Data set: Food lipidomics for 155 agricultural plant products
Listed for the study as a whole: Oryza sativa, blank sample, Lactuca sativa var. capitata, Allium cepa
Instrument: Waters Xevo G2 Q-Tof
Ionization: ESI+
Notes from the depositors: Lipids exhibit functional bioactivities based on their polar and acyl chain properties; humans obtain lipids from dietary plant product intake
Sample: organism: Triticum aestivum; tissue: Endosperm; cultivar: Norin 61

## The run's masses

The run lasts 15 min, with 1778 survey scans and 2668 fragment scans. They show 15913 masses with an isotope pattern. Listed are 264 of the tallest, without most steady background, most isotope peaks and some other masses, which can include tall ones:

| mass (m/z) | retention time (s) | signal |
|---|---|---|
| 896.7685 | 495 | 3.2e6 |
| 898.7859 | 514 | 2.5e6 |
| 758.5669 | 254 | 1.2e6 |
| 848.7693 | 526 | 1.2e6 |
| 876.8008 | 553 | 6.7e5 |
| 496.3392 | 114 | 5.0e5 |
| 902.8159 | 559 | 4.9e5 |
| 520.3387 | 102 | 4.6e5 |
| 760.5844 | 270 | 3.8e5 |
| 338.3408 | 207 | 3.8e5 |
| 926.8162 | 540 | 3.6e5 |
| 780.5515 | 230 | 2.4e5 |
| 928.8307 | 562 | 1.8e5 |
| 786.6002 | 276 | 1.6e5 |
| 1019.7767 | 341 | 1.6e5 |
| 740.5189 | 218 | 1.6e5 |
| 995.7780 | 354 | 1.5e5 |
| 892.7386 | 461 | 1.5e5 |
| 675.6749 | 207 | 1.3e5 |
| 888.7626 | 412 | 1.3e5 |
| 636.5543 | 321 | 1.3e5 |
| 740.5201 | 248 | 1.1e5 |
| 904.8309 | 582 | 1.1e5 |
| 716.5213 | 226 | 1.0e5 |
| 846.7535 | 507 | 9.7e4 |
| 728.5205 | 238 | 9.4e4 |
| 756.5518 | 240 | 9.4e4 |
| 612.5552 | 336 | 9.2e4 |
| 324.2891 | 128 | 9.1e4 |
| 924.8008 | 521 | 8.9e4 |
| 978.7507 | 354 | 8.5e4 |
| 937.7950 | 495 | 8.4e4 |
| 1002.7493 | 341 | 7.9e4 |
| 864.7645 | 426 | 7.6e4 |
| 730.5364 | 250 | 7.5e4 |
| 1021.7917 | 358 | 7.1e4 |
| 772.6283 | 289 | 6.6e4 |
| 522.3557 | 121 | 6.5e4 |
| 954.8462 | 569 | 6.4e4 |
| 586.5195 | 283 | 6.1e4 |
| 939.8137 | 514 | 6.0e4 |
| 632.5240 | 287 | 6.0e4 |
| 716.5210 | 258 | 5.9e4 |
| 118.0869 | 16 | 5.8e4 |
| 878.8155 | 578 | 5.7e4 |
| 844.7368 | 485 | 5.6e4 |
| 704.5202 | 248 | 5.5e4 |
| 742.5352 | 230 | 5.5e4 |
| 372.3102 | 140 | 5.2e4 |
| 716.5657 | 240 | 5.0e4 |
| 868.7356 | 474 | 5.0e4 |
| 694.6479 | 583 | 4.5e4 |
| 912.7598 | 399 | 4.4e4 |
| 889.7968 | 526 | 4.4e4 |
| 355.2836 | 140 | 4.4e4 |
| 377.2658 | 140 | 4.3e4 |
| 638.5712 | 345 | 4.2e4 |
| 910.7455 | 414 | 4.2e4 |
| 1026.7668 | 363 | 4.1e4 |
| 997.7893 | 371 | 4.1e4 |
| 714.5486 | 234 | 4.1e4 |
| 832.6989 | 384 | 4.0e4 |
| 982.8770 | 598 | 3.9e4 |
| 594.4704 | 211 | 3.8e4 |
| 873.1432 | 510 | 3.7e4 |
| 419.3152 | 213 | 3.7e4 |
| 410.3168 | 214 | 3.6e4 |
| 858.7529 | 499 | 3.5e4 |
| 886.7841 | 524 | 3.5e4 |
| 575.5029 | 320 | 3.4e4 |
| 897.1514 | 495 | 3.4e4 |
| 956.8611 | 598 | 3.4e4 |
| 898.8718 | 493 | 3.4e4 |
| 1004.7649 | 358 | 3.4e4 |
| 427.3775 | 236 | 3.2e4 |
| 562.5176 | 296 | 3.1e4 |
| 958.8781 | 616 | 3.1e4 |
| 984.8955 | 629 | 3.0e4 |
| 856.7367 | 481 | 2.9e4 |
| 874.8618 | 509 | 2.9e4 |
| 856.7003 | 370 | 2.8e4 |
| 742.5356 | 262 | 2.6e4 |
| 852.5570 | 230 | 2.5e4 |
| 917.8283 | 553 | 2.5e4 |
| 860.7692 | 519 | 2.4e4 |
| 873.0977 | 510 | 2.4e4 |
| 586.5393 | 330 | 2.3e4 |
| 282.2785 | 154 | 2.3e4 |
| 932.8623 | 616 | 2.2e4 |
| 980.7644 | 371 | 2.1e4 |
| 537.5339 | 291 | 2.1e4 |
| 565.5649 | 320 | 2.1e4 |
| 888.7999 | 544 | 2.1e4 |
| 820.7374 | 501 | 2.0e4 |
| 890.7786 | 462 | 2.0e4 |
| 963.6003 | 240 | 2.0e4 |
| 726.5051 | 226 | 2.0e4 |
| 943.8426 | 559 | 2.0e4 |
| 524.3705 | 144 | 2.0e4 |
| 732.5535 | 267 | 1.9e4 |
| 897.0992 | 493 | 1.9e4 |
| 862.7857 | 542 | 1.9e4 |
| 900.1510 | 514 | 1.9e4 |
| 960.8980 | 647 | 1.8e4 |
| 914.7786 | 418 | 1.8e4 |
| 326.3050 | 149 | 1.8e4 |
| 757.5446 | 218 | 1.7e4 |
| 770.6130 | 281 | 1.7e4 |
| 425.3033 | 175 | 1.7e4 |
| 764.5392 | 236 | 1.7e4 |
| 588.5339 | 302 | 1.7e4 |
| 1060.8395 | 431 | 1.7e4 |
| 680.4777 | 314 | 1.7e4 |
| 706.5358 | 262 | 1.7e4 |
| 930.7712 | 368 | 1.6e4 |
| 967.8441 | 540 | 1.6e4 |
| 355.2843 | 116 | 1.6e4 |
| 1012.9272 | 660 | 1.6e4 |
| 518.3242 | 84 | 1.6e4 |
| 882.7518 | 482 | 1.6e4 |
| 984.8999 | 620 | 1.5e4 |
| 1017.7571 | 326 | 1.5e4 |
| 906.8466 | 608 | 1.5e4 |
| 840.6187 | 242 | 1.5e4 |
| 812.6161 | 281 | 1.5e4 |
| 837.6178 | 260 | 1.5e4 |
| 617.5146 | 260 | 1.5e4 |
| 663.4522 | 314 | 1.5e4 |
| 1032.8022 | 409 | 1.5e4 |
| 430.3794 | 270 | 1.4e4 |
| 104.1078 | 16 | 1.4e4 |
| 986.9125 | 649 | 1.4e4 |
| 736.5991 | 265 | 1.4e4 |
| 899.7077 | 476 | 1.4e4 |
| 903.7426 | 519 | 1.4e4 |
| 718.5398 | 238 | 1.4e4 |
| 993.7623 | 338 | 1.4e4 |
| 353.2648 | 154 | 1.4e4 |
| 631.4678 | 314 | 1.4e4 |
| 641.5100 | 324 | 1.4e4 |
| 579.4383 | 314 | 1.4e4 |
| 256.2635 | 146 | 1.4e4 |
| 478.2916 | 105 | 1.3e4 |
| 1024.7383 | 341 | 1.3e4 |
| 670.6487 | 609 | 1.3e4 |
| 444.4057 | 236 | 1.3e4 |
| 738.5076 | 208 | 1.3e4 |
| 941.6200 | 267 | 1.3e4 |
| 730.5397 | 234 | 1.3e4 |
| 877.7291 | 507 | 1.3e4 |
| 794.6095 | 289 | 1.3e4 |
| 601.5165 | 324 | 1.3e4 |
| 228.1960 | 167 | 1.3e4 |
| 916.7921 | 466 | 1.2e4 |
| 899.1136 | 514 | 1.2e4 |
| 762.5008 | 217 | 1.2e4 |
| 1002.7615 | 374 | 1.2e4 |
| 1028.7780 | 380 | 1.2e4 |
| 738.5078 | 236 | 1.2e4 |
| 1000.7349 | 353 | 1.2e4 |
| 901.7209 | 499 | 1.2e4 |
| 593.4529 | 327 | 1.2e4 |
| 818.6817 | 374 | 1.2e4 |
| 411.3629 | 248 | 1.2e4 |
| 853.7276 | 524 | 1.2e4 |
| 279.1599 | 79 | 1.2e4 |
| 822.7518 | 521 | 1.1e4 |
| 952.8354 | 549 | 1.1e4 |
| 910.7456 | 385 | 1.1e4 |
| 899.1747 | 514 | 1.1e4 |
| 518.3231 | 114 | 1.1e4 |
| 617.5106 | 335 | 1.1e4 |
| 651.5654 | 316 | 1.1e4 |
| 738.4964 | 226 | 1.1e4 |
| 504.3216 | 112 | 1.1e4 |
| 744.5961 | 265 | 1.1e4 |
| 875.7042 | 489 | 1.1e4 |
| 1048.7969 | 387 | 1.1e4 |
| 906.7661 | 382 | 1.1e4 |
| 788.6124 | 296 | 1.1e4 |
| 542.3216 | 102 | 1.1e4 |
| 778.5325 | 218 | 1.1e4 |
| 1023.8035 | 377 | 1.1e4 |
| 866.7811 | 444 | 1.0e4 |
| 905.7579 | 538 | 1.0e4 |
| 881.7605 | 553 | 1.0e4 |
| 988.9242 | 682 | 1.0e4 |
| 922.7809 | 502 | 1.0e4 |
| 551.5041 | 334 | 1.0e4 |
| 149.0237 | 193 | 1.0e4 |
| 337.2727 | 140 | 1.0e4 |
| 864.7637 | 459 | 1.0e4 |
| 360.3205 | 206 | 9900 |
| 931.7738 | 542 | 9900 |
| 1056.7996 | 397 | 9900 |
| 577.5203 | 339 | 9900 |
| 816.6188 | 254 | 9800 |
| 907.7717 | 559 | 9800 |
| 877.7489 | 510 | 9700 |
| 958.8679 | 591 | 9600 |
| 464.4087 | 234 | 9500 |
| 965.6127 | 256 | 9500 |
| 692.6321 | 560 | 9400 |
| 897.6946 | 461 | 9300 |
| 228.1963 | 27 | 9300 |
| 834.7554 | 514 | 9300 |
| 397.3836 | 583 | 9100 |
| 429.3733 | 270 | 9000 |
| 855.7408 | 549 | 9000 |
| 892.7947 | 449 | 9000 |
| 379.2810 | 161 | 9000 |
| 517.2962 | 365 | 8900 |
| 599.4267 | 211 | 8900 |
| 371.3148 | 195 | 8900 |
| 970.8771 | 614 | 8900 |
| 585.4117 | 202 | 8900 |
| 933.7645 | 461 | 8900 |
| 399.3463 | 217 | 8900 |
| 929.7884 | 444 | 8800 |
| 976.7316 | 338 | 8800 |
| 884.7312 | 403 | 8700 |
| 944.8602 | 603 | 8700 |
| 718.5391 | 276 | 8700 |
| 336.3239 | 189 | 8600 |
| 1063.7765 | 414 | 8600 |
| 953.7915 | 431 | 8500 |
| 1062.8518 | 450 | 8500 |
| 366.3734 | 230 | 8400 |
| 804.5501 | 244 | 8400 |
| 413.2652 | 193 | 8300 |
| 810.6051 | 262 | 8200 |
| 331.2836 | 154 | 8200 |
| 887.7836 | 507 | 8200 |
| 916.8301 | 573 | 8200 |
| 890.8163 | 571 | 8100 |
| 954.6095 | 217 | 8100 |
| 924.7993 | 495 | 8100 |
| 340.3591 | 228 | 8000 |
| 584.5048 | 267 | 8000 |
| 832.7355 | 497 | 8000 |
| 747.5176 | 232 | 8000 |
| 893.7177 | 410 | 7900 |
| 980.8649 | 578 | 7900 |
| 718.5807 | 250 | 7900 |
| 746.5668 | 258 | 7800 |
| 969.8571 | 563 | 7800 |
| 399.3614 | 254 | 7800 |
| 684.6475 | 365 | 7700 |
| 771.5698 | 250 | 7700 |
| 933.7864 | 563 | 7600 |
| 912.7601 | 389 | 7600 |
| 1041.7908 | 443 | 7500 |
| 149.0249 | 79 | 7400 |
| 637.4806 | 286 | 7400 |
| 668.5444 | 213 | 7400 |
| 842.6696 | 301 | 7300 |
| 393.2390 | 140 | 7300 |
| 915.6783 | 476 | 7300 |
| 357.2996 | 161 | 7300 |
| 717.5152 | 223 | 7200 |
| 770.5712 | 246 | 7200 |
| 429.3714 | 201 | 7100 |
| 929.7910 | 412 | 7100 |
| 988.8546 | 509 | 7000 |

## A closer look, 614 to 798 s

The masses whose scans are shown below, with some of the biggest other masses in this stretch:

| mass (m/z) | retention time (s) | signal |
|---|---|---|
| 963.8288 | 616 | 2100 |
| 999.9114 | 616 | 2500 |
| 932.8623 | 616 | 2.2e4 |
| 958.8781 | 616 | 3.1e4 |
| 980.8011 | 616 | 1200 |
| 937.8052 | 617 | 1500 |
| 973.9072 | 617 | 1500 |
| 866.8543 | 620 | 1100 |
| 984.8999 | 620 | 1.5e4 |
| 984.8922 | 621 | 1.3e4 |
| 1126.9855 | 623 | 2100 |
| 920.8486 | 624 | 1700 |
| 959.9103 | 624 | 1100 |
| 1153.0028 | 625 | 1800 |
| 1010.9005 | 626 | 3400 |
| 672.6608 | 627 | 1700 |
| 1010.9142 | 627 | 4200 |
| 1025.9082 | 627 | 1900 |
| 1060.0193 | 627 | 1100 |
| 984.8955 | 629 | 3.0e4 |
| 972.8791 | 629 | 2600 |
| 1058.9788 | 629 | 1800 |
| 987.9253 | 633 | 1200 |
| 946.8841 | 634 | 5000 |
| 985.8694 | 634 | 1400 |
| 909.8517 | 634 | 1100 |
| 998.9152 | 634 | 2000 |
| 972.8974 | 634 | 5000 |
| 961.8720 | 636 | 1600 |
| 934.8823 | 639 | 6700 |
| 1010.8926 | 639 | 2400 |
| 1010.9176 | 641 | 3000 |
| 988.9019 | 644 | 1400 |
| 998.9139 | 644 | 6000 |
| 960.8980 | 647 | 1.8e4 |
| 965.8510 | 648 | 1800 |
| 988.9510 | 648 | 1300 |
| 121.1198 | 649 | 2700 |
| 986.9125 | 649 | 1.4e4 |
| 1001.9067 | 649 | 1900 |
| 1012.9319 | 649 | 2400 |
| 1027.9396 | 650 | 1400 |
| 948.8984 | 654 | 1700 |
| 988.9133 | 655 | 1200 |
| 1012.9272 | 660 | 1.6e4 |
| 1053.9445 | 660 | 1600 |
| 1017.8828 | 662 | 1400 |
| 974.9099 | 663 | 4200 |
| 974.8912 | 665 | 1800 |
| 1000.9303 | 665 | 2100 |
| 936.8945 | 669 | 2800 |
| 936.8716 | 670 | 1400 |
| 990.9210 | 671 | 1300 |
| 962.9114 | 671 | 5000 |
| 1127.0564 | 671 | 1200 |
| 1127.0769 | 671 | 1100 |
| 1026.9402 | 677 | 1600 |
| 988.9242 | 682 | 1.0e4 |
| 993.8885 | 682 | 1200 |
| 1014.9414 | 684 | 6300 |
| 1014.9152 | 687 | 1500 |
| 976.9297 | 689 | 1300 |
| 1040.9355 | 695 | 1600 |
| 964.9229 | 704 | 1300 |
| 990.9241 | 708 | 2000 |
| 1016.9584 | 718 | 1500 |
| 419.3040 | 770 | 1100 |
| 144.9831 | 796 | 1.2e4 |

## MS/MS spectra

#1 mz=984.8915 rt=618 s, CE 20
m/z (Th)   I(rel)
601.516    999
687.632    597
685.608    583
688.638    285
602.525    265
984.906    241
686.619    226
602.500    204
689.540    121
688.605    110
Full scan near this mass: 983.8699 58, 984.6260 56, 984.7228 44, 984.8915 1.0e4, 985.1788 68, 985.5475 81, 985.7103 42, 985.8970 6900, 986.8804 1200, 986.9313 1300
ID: Level 3: TG 60:4 | C63H114O6 | [M+NH4]+. Sum composition; the individual chains are not resolved.
Annotated peaks:
- m/z 601.516 C39H69O4+
- m/z 602.525 C39H70O4+•
- m/z 686.619 C45H82O4+•
- m/z 687.632 C45H83O4+
- m/z 688.605 C44H80O5+•
- m/z 984.906 C63H118NO6+ (precursor)

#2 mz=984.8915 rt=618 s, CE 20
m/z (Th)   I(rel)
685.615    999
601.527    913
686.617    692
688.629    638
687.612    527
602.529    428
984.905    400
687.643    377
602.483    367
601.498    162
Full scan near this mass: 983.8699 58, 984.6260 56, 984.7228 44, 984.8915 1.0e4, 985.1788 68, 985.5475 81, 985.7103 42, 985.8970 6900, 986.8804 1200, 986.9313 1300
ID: Ion formula C63H118NO6+; adduct and structure open. Likely class: Glycerolipids. A better scan would help confirm this.
Annotated peaks:
- m/z 685.615 C45H81O4+
- m/z 686.617 C45H82O4+•
- m/z 687.612 C44H81NO4+•
- m/z 984.905 C63H118NO6+ (precursor)

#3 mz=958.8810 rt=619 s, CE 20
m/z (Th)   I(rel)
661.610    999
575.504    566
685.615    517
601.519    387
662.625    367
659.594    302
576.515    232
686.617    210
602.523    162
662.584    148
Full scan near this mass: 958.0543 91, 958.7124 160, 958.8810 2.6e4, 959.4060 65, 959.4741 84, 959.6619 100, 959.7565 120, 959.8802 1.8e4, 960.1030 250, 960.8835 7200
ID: Lipid: TG 58:3 (C61H112O6, [M+NH4]+). Sum composition; the individual chains are not resolved.
Annotated peaks:
- m/z 575.504 C37H67O4+
- m/z 576.515 C37H68O4+•
- m/z 601.519 C39H69O4+
- m/z 659.594 C43H79O4+
- m/z 661.610 C43H81O4+
- m/z 662.584 C42H78O5+•
- m/z 685.615 C45H81O4+

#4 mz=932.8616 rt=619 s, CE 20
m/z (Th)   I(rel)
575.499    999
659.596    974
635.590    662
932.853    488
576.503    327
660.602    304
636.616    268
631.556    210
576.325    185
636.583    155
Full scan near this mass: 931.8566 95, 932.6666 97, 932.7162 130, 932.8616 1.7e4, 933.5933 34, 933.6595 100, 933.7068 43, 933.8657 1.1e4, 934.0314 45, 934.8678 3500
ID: Ion formula C59H114NO6+; adduct and structure open. A better scan would help confirm this.

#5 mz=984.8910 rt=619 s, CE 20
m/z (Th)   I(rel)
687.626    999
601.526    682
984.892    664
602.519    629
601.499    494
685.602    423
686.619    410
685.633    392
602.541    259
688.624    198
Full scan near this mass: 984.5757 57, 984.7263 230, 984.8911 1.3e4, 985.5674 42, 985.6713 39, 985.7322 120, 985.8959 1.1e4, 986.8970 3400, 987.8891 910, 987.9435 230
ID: Ion formula C63H118NO6+; adduct and structure open.
Annotated peaks:
- m/z 685.602 C44H79NO4+•
- m/z 685.633 C42H85O6+
- m/z 686.619 C45H82O4+•
- m/z 687.626 C45H83O4+
- m/z 688.624 C44H82NO4+
- m/z 984.892 C63H118NO6+ (precursor)

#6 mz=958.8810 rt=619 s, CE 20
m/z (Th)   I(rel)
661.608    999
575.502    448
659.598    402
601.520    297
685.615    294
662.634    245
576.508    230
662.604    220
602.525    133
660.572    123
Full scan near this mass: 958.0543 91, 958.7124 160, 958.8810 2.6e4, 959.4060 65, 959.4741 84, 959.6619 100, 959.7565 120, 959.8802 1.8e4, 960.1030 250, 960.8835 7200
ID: Ion formula C61H116NO6+; adduct and structure open.
Annotated peaks:
- m/z 575.502 C37H67O4+
- m/z 576.508 C37H68O4+•
- m/z 601.520 C39H69O4+
- m/z 659.598 C43H79O4+
- m/z 660.572 C42H76O5+•
- m/z 662.604 C42H80NO4+
- m/z 685.615 C45H81O4+

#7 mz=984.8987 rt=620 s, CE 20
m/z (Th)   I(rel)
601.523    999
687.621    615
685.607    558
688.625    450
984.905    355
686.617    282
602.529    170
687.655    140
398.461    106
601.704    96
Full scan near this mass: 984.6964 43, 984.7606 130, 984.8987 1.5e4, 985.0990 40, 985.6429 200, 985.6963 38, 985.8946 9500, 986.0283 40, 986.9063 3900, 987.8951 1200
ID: Ion formula C63H118NO6+; adduct and structure open. A better scan would help confirm this.
Annotated peaks:
- m/z 601.523 C39H69O4+
- m/z 686.617 C45H82O4+•
- m/z 687.655 C45H85NO3+•
- m/z 688.625 C44H82NO4+
- m/z 984.905 C63H118NO6+ (precursor)

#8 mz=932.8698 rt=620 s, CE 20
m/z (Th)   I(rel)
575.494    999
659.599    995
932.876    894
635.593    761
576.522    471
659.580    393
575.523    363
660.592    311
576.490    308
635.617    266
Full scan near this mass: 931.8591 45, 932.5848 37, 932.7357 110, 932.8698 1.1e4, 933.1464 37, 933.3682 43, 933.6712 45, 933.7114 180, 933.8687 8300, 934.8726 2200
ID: No annotation.

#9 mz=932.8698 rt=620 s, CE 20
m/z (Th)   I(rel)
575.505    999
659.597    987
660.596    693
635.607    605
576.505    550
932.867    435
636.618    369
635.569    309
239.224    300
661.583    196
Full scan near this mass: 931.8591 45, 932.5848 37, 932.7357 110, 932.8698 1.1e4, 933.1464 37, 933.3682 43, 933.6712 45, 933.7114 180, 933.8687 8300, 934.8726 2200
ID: Ion formula C59H114NO6+; adduct and structure open. A better scan would help confirm this.
Annotated peaks:
- m/z 575.505 C37H67O4+
- m/z 659.597 C43H79O4+
- m/z 660.596 C42H78NO4+
- m/z 932.867 C59H114NO6+ (precursor)

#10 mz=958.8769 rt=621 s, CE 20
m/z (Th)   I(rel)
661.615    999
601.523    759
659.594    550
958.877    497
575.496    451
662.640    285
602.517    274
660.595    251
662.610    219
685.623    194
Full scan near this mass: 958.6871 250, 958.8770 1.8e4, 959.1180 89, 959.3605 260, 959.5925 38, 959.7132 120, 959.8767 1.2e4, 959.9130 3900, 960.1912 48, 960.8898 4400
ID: Ion formula C61H116NO6+; adduct and structure open. Likely class: Glycerolipids.
Annotated peaks:
- m/z 601.523 C39H69O4+
- m/z 602.517 C38H68NO4+
- m/z 659.594 C43H79O4+
- m/z 661.615 C43H81O4+
- m/z 662.610 C42H80NO4+
- m/z 958.877 C61H116NO6+ (precursor)

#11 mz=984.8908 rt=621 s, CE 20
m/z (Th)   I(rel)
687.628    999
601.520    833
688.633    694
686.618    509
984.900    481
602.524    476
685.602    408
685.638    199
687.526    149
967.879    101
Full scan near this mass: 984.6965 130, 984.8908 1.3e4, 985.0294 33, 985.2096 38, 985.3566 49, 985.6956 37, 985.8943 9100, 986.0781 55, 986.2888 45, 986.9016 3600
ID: Ion formula C63H118NO6+; adduct and structure open.
Annotated peaks:
- m/z 601.520 C39H69O4+
- m/z 602.524 C39H70O4+•
- m/z 685.602 C44H79NO4+•
- m/z 686.618 C45H82O4+•
- m/z 687.628 C45H83O4+
- m/z 688.633 C45H84O4+•
- m/z 984.900 C63H118NO6+ (precursor)

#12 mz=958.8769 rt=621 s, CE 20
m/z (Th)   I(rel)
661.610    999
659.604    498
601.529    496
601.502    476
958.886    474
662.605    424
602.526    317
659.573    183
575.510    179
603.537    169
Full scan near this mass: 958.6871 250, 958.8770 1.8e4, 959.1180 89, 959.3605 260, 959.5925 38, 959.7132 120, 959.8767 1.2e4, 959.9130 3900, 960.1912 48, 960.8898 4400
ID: Ion formula C61H116NO6+; adduct and structure open.
Annotated peaks:
- m/z 602.526 C39H70O4+•
- m/z 603.537 C39H71O4+
- m/z 661.610 C43H81O4+
- m/z 662.605 C42H80NO4+
- m/z 958.886 C61H116NO6+ (precursor)

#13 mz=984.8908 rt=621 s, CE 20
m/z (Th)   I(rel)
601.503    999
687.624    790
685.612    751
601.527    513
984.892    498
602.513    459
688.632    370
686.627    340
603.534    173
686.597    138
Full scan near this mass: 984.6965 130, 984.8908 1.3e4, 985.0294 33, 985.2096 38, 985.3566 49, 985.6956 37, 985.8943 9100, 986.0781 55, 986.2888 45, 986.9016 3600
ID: Ion formula C63H118NO6+; adduct and structure open.
Annotated peaks:
- m/z 601.503 C38H67NO4+•
- m/z 602.513 C38H68NO4+
- m/z 603.534 C39H71O4+
- m/z 685.612 C45H81O4+
- m/z 686.627 C41H84NO6+
- m/z 688.632 C45H84O4+•
- m/z 984.892 C63H118NO6+ (precursor)

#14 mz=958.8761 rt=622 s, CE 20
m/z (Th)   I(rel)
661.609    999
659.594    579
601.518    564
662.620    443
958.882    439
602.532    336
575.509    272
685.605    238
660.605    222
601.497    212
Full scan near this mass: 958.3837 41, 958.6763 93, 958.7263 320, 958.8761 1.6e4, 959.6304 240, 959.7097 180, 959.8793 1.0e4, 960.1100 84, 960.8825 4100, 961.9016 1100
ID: Ion formula C61H116NO6+; adduct and structure open.
Annotated peaks:
- m/z 601.518 C39H69O4+
- m/z 602.532 C35H72NO6+
- m/z 659.594 C43H79O4+
- m/z 660.605 C43H80O4+•
- m/z 661.609 C43H81O4+
- m/z 685.605 C44H79NO4+•
- m/z 958.882 C61H116NO6+ (precursor)

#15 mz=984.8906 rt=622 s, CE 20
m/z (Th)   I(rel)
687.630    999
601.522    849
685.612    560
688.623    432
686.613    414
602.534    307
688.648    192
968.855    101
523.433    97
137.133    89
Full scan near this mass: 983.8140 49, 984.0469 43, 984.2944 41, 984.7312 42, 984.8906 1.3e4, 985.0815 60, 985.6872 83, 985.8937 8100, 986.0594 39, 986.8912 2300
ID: Ion formula C63H118NO6+; adduct and structure open.
Annotated peaks:
- m/z 137.133 C10H17+
- m/z 601.522 C39H69O4+
- m/z 602.534 C35H72NO6+
- m/z 685.612 C45H81O4+
- m/z 687.630 C45H83O4+
- m/z 688.623 C44H82NO4+
- m/z 688.648 C41H86NO6+

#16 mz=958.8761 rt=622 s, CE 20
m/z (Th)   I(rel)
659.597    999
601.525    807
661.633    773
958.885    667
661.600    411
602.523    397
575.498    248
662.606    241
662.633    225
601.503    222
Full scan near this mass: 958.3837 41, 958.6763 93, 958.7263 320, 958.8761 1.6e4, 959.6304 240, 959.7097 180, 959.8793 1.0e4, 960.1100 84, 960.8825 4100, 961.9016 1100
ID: Ion formula C61H116NO6+; adduct and structure open.
Annotated peaks:
- m/z 601.503 C38H67NO4+•
- m/z 602.523 C39H70O4+•
- m/z 659.597 C43H79O4+
- m/z 661.600 C42H79NO4+•
- m/z 662.606 C42H80NO4+
- m/z 958.885 C61H116NO6+ (precursor)

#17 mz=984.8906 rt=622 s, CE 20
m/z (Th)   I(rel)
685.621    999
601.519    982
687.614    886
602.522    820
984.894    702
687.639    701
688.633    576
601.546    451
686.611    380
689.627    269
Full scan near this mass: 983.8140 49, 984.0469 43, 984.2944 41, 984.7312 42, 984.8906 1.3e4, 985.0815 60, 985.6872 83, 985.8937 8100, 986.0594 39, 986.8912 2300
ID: Ion formula C63H118NO6+; adduct and structure open. A better scan would help confirm this.
Annotated peaks:
- m/z 601.519 C39H69O4+
- m/z 601.546 C39H71NO3+•
- m/z 686.611 C44H80NO4+
- m/z 687.614 C44H81NO4+•
- m/z 688.633 C45H84O4+•
- m/z 984.894 C63H118NO6+ (precursor)

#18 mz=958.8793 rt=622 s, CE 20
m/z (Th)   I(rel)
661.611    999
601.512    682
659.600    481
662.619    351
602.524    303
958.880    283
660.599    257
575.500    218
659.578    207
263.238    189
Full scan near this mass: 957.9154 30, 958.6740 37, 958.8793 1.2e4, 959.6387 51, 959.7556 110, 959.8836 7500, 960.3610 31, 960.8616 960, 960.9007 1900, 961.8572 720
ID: Tentative composition C61H116NO6+.
Annotated peaks:
- m/z 263.238 C18H31O+
- m/z 575.500 C37H67O4+
- m/z 602.524 C39H70O4+•
- m/z 659.600 C43H79O4+
- m/z 661.611 C43H81O4+
- m/z 958.880 C61H116NO6+ (precursor)

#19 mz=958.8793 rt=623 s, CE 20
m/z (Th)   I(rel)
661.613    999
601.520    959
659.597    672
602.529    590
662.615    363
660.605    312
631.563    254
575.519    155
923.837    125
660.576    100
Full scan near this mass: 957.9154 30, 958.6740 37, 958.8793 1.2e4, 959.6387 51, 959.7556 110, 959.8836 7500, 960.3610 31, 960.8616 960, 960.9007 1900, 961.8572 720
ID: Lipid: TG 58:3 (C61H112O6, [M+NH4]+). Sum composition; the individual chains are not resolved.
Annotated peaks:
- m/z 601.520 C39H69O4+
- m/z 602.529 C39H70O4+•
- m/z 631.563 C41H75O4+
- m/z 659.597 C43H79O4+
- m/z 660.605 C43H80O4+•
- m/z 661.613 C43H81O4+
- m/z 923.837 C61H111O5+ (loss of H2O + NH3)

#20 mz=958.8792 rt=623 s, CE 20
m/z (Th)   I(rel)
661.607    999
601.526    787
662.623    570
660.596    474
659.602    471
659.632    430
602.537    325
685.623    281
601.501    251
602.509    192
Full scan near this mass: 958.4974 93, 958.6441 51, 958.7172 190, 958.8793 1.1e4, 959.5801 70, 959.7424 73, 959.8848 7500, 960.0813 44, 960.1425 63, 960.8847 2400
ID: Ion formula C61H116NO6+; adduct and structure open. Likely class: Glycerolipids.
Annotated peaks:
- m/z 602.537 C35H72NO6+
- m/z 659.602 C43H79O4+
- m/z 659.632 C44H83O3+
- m/z 660.596 C42H78NO4+

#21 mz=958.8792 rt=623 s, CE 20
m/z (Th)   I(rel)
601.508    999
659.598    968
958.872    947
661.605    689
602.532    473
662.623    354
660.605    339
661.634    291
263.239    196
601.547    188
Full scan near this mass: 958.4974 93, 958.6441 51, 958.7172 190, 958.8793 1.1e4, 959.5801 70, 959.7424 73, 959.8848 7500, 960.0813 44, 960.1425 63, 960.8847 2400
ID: Ion formula C61H116NO6+; adduct and structure open. Likely class: Glycerolipids.
Annotated peaks:
- m/z 601.508 C38H67NO4+•
- m/z 601.547 C39H71NO3+•
- m/z 602.532 C35H72NO6+
- m/z 659.598 C43H79O4+
- m/z 660.605 C43H80O4+•
- m/z 661.605 C42H79NO4+•
- m/z 958.872 C61H116NO6+ (precursor)

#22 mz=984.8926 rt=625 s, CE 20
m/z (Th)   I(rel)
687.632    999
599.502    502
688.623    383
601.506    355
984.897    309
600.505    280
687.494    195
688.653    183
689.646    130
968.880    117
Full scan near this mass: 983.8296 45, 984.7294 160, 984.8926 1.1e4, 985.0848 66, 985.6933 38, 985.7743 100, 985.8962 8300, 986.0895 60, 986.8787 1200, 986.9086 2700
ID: Ion formula C63H118NO6+; adduct and structure open.
Annotated peaks:
- m/z 599.502 C39H67O4+
- m/z 601.506 C38H67NO4+•
- m/z 687.632 C45H83O4+
- m/z 688.623 C44H82NO4+
- m/z 689.646 C45H85O4+
- m/z 968.880 C63H116O6+•
- m/z 984.897 C63H118NO6+ (precursor)

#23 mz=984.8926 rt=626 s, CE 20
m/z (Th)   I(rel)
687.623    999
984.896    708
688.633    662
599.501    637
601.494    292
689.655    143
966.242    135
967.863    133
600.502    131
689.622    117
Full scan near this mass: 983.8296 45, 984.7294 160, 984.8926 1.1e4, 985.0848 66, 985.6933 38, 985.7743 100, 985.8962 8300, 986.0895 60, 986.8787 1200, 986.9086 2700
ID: [M+NH4]+ of TG 60:4, C63H114O6 (rule-based lipid annotation).
Annotated peaks:
- m/z 599.501 C39H67O4+
- m/z 688.633 C45H84O4+•
- m/z 967.863 C63H115O6+ (loss of NH3)
- m/z 984.896 C63H118NO6+ (precursor)

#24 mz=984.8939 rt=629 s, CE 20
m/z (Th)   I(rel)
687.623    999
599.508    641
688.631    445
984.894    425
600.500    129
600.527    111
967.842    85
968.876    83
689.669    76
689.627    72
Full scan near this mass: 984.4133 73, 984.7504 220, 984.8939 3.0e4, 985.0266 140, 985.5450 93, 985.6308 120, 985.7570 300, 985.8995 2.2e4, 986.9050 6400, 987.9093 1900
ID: Ion formula C63H118NO6+; adduct and structure open. A better scan would help confirm this.

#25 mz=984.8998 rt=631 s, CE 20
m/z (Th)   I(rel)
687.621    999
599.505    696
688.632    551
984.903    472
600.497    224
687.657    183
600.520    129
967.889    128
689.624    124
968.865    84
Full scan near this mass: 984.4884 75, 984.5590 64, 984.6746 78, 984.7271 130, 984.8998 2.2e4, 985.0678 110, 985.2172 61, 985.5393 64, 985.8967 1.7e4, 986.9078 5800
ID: Ion formula C63H118NO6+; adduct and structure open.

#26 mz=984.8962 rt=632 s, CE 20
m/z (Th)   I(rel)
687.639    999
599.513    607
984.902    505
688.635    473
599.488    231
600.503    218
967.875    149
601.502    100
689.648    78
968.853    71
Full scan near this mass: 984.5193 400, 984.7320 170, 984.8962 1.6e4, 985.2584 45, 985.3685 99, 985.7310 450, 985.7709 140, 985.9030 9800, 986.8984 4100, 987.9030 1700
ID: Ion formula C63H118NO6+; adduct and structure open.
Annotated peaks:
- m/z 599.488 C38H65NO4+•
- m/z 600.503 C38H66NO4+
- m/z 688.635 C45H84O4+•
- m/z 689.648 C45H85O4+
- m/z 967.875 C63H115O6+ (loss of NH3)
- m/z 984.902 C63H118NO6+ (precursor)

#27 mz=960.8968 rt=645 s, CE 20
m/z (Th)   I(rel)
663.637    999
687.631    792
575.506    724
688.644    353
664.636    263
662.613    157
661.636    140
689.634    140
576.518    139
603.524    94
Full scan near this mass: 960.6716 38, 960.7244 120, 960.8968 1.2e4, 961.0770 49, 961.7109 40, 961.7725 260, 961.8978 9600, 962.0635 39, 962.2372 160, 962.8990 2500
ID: Ion formula C61H118NO6+; adduct and structure open. A better scan would help confirm this.
Annotated peaks:
- m/z 575.506 C37H67O4+
- m/z 576.518 C33H70NO6+
- m/z 662.613 C42H80NO4+
- m/z 687.631 C45H83O4+
- m/z 688.644 C41H86NO6+
- m/z 689.634 C44H83NO4+•

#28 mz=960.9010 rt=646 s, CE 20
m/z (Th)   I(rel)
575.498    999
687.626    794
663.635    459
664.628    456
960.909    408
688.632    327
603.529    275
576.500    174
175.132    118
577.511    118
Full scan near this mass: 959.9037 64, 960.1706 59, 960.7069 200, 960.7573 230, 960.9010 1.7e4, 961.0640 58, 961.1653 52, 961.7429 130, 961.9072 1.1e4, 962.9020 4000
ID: Ion formula C61H118NO6+; adduct and structure open. A better scan would help confirm this.

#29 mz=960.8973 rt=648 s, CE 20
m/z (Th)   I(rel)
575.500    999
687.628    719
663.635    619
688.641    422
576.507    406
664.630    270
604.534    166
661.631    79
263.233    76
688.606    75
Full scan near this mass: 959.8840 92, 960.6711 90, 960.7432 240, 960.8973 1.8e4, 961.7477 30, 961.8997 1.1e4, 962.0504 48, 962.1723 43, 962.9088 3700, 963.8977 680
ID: Ion formula C61H118NO6+; adduct and structure open. A better scan would help confirm this.
Annotated peaks:
- m/z 575.500 C37H67O4+
- m/z 687.628 C45H83O4+
- m/z 688.641 C41H86NO6+

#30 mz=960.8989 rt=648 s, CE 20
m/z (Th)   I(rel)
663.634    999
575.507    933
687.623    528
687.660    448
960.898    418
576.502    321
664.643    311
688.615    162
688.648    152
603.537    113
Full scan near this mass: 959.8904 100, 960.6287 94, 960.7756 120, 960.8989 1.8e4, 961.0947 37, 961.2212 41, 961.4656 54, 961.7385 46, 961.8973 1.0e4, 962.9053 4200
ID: Tentative composition C61H118NO6+. A better scan would help confirm this.

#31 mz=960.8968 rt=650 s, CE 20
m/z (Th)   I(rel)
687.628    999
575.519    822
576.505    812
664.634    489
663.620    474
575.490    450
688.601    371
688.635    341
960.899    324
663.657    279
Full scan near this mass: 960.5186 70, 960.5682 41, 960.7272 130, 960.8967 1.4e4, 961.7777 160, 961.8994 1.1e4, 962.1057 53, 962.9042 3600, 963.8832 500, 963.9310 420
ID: Tentative composition C61H118NO6+. Likely class: Glycerolipids.
Annotated peaks:
- m/z 575.490 C36H65NO4+•
- m/z 687.628 C45H83O4+
- m/z 688.601 C44H80O5+•
- m/z 688.635 C45H84O4+•
- m/z 960.899 C61H118NO6+ (precursor)

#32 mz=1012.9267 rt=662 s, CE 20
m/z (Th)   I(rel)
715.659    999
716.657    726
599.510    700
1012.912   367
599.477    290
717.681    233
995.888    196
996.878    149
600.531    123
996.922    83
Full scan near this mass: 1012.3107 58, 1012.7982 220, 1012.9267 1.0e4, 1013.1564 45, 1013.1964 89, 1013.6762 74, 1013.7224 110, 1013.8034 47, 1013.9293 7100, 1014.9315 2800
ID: Ion formula C65H122NO6+; adduct and structure open.
Annotated peaks:
- m/z 715.659 C47H87O4+
- m/z 716.657 C46H86NO4+

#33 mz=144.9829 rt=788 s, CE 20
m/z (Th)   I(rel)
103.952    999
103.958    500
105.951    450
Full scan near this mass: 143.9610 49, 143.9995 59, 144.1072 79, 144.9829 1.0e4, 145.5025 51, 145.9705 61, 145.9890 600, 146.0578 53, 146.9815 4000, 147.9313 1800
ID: Tentative composition C5H2N2NaS+. A better scan would help confirm this. Much of the strong signal is not assigned to this ion.

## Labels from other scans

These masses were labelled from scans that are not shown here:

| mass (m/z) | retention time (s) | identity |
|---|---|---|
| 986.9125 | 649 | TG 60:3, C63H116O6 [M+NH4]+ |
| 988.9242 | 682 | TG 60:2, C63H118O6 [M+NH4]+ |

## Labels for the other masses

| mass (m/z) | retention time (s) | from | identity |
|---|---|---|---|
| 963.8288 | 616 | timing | probably [M+Na]+ of the molecule that gives 958.8781 (TG 58:3) |
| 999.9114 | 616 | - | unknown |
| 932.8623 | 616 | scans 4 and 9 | probably C59H114NO6+ |
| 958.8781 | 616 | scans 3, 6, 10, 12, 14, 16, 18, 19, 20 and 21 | TG 58:3, C61H112O6 [M+NH4]+ |
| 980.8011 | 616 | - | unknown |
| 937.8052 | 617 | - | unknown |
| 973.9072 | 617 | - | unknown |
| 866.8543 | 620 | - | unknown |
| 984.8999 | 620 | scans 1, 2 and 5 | TG 60:4, C63H114O6 [M+NH4]+ |
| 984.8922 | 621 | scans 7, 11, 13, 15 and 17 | probably C63H118NO6+ |
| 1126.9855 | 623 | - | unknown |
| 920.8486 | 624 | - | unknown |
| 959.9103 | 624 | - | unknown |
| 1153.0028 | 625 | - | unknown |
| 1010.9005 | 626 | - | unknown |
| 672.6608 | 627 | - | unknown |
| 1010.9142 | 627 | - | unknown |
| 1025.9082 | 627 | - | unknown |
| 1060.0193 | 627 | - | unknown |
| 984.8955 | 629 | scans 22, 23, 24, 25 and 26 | TG 60:4, C63H114O6 [M+NH4]+ |
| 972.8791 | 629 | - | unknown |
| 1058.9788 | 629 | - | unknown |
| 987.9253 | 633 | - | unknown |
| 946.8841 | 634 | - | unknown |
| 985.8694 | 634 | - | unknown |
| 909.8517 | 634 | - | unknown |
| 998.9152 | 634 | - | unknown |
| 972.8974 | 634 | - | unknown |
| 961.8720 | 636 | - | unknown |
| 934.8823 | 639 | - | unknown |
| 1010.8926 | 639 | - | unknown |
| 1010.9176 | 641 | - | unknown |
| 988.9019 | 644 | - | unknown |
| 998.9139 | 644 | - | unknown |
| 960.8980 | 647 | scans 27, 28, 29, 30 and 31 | probably C61H118NO6+ |
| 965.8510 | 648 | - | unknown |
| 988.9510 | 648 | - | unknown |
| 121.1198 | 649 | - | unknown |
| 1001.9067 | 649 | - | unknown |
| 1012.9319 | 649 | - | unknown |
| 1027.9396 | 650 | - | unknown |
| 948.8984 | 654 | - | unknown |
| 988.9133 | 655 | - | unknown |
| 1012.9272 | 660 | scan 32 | C65H122NO6+ |
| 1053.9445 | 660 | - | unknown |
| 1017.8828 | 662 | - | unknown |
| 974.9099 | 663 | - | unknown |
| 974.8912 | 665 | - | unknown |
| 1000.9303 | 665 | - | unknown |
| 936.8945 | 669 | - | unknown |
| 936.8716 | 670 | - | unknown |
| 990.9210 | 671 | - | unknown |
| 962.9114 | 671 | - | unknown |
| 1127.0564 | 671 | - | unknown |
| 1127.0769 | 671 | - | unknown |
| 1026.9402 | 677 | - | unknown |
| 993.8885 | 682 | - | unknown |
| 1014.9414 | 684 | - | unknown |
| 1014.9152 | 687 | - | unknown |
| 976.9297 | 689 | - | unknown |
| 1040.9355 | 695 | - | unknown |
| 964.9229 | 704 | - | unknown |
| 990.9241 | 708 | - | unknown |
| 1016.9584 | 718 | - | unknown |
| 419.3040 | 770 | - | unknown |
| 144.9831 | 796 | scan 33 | tentatively C5H2N2NaS+ (the spectrum may be mixed) |

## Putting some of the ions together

- At 616 s, 2 masses probably come from one molecule, TG 58:3 (C61H112O6): 958.8781 [M+NH4]+ and 963.8288 [M+Na]+.